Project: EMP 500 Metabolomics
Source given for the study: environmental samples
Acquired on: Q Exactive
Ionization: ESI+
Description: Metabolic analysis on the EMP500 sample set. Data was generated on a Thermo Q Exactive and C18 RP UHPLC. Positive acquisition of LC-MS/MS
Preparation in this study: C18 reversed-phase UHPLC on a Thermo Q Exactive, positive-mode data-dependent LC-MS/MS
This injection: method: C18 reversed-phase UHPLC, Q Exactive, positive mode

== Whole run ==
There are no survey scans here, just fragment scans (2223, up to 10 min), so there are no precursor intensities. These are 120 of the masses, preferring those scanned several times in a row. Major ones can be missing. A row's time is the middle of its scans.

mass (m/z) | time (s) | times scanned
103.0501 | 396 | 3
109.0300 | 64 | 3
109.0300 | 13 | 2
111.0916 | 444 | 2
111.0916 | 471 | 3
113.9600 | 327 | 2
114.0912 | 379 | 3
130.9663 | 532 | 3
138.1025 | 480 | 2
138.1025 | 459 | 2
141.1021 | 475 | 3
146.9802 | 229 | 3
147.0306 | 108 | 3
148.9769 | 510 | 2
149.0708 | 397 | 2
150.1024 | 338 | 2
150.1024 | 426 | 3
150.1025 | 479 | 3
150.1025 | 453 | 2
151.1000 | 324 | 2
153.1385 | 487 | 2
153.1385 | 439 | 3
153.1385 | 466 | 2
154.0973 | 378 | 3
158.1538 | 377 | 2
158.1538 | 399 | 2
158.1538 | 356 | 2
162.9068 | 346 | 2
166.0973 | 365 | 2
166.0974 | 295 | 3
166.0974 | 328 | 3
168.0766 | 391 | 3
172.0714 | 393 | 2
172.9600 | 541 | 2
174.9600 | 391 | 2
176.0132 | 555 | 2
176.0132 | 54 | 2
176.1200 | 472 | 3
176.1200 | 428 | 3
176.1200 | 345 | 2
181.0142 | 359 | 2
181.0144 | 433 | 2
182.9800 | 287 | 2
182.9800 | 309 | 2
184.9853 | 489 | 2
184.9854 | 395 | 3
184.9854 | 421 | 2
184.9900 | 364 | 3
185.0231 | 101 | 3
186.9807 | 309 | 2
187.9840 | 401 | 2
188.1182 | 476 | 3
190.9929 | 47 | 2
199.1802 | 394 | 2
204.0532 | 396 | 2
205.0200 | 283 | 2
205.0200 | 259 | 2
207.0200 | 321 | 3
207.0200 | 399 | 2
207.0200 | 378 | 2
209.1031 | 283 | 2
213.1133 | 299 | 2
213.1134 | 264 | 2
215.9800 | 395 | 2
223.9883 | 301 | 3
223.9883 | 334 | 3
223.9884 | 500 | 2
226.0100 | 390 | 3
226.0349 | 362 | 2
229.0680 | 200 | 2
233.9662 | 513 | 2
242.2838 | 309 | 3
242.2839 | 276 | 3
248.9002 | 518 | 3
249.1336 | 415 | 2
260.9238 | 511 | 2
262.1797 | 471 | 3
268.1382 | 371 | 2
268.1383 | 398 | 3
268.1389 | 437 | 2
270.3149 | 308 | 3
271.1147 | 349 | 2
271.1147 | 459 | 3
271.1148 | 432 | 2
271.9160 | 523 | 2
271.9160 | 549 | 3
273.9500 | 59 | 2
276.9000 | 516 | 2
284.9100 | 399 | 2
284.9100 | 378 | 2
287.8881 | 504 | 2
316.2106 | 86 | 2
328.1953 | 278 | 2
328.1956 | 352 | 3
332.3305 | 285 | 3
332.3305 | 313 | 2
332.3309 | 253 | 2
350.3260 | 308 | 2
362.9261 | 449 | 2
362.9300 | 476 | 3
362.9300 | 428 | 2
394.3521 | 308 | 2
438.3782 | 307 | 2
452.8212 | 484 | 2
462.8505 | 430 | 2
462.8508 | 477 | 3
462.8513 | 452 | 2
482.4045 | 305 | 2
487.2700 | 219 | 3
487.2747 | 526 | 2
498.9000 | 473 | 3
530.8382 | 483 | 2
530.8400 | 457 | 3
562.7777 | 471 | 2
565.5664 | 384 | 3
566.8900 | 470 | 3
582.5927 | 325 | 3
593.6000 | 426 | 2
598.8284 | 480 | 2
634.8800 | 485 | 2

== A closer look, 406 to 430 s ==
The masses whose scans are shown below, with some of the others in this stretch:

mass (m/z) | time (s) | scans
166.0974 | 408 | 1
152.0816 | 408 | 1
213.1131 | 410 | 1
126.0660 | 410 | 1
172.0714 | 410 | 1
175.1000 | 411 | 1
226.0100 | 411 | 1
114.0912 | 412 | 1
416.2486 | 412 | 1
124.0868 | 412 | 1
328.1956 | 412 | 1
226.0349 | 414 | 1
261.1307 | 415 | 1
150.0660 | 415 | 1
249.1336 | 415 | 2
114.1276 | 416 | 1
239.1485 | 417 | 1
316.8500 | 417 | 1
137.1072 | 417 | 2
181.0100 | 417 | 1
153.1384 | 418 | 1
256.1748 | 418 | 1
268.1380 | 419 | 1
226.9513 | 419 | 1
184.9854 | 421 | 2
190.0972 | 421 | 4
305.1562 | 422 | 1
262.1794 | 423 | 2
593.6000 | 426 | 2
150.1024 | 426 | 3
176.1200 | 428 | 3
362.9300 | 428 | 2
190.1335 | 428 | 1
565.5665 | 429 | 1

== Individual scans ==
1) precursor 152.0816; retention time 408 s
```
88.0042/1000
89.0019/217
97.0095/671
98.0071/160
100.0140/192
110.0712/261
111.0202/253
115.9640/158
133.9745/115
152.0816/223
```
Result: Tentative composition C7H10N3O+. Some main peaks are unassigned, so the spectrum may be mixed.

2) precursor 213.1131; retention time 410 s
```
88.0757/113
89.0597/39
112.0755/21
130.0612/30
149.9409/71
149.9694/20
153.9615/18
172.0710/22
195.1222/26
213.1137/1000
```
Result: Reads as inorganic or metal-containing ion. This scan alone may not settle the call.

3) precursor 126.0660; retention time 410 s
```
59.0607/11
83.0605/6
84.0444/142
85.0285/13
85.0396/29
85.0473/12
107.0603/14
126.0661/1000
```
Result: Tentatively 2-amino-4-hydroxy-6-methylpyrimidine, Cc1cc(O)nc(N)n1 (C5H7N3O, [M+H]+).
Annotated peaks:
126.0661 C5H8N3O+ (precursor)
85.0396 C3H5N2O+ (loss of C2H3N)
84.0444 C4H6NO+ (loss of CH2N2)
83.0605 C4H7N2+ (loss of HNCO)
59.0607 C2H7N2+ (loss of C3HNO)
Ranked candidates for C5H7N3O [M+H]+:
70% 2-amino-4-hydroxy-6-methylpyrimidine, Cc1cc(O)nc(N)n1
30% none of these

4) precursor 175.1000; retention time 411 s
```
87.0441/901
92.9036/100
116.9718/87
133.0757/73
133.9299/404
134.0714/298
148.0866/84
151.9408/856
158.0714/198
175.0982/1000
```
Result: Not annotated.

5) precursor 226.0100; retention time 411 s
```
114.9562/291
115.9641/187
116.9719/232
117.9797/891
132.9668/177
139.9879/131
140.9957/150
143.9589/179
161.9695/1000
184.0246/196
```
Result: Reads as inorganic or metal-containing ion.

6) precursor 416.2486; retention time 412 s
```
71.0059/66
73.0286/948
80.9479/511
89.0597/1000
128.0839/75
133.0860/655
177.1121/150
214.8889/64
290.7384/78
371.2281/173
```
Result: Likely formula C17H34O10 ([M+NH4]+, ion C17H38NO10+).
Annotated peaks:
371.2281 C16H35O9+ (loss of CH3NO)
177.1121 C8H17O4+
133.0860 C6H13O3+
89.0597 C4H9O2+
73.0286 C3H5O2+
Ranked candidates for C17H34O10 [M+NH4]+:
21% O=COCCOCCOCCOCCOCCOCCOCCOCCO (in silico)
79% none of these

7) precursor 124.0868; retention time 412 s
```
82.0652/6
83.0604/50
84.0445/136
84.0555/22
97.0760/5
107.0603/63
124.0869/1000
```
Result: Ion formula C6H10N3+; adduct and structure open.
Annotated peaks:
124.0869 C6H10N3+ (precursor)
107.0603 C6H7N2+ (loss of NH3)
84.0555 C3H6N3+ (loss of C3H4)
83.0604 C4H7N2+ (loss of C2H3N)
82.0652 C5H8N+ (loss of CH2N2)

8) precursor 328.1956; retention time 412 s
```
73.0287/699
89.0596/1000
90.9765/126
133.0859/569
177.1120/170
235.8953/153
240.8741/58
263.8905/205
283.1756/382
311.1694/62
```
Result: [M+NH4]+ of C13H26O8, probably O=COCCOCCOCCOCCOCCOCCO.
Annotated peaks:
311.1694 C13H27O8+ (loss of NH3)
283.1756 C12H27O7+ (loss of CH3NO)
177.1120 C8H17O4+ (piece *CCOCCOCCOCCO)
133.0859 C6H13O3+ (piece *CCOCCOCCO)
89.0596 C4H9O2+ (piece *CCOCCO)
73.0287 C3H5O2+
Ranked candidates for C13H26O8 [M+NH4]+:
73% O=COCCOCCOCCOCCOCCOCCO
27% none of these

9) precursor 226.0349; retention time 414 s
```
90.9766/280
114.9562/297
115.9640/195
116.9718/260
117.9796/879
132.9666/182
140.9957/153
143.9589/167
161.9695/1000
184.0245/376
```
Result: Reads as inorganic or metal-containing ion.

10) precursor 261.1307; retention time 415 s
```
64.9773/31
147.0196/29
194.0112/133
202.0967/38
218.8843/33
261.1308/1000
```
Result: Ion formula C10H22NaO6+; adduct and structure open. This ion alone may not settle the call.

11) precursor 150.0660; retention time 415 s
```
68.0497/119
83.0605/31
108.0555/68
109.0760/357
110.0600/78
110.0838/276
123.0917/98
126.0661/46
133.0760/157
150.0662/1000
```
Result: Tentative composition C7H8N3O+.

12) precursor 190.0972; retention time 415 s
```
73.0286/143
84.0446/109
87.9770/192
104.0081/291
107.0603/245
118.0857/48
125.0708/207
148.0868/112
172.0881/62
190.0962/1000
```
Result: Tentative composition C10H12N3O+.

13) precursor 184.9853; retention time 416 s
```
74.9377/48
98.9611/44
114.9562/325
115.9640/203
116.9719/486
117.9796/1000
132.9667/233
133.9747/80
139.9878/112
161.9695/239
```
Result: Reads as inorganic or metal-containing ion.

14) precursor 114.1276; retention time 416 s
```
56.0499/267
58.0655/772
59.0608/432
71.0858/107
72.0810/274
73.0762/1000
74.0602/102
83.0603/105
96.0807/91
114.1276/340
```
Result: Likely formula C7H15N ([M+H]+, ion C7H16N+).

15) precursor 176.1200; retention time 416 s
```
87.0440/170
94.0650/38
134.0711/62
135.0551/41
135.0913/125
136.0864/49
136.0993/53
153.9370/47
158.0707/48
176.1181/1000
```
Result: Tentative composition C10H14N3+.

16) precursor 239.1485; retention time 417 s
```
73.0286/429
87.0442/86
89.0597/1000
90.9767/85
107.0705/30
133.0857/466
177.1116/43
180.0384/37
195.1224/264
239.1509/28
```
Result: [M+H]+ of C10H22O6, probably pentaethylene glycol, OCCOCCOCCOCCOCCO. Class: Organooxygen compounds.
Annotated peaks:
239.1509 C10H23O6+ (precursor)
195.1224 C8H19O5+ (loss of C2H4O)
177.1116 C8H17O4+ (piece *CCOCCOCCOCCO)
133.0857 C6H13O3+ (piece *CCOCCOCCO)
89.0597 C4H9O2+ (piece *CCOCCO)
87.0442 C4H7O2+
73.0286 C3H5O2+
Ranked candidates for C10H22O6 [M+H]+:
88% pentaethylene glycol, OCCOCCOCCOCCOCCO
12% none of these

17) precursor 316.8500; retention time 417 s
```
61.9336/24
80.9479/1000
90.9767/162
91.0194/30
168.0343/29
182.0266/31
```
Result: Reads as inorganic or metal-containing ion. This scan alone may not settle the call.

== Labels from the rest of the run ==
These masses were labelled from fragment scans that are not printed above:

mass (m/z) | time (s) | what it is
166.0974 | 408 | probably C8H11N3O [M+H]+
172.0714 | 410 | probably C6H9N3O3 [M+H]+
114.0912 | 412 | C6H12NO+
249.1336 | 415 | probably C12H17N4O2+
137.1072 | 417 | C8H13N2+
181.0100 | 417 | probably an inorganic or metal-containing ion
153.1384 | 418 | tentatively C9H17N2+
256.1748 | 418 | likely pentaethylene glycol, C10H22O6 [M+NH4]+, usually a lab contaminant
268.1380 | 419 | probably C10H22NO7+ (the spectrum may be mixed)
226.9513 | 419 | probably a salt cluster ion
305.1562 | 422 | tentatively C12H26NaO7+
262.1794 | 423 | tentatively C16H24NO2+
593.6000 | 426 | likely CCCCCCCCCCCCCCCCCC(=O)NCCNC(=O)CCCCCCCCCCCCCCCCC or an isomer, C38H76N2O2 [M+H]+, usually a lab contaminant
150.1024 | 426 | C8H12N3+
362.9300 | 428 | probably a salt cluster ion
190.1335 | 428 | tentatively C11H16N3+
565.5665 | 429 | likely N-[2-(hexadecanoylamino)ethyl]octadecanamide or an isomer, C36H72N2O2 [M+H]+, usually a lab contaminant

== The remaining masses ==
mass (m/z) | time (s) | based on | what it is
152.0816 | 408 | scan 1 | tentatively C7H10N3O+ (the spectrum may be mixed)
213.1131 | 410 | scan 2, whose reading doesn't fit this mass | unknown
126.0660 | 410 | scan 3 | tentatively 2-amino-4-hydroxy-6-methylpyrimidine, C5H7N3O [M+H]+
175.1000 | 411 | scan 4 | unknown
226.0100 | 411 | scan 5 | probably an inorganic or metal-containing ion
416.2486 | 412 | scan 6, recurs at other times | probably C17H34O10 [M+NH4]+ (perhaps background, or a peak's tail)
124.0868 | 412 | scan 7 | C6H10N3+
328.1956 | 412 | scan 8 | likely O=COCCOCCOCCOCCOCCOCCO, C13H26O8 [M+NH4]+, usually a lab contaminant
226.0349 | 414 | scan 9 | probably an inorganic or metal-containing ion
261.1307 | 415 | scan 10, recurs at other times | probably C10H22NaO6+ (perhaps background, or a peak's tail)
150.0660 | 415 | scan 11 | tentatively C7H8N3O+
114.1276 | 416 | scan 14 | probably C7H15N [M+H]+
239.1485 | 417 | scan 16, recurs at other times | likely pentaethylene glycol, C10H22O6 [M+H]+, usually a lab contaminant (perhaps background, or a peak's tail)
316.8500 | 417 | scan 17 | probably an inorganic or metal-containing ion
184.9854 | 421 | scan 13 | probably an inorganic or metal-containing ion
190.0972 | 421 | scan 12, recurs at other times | tentatively C10H12N3O+ (perhaps background, or a peak's tail)
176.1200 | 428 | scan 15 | tentatively C10H14N3+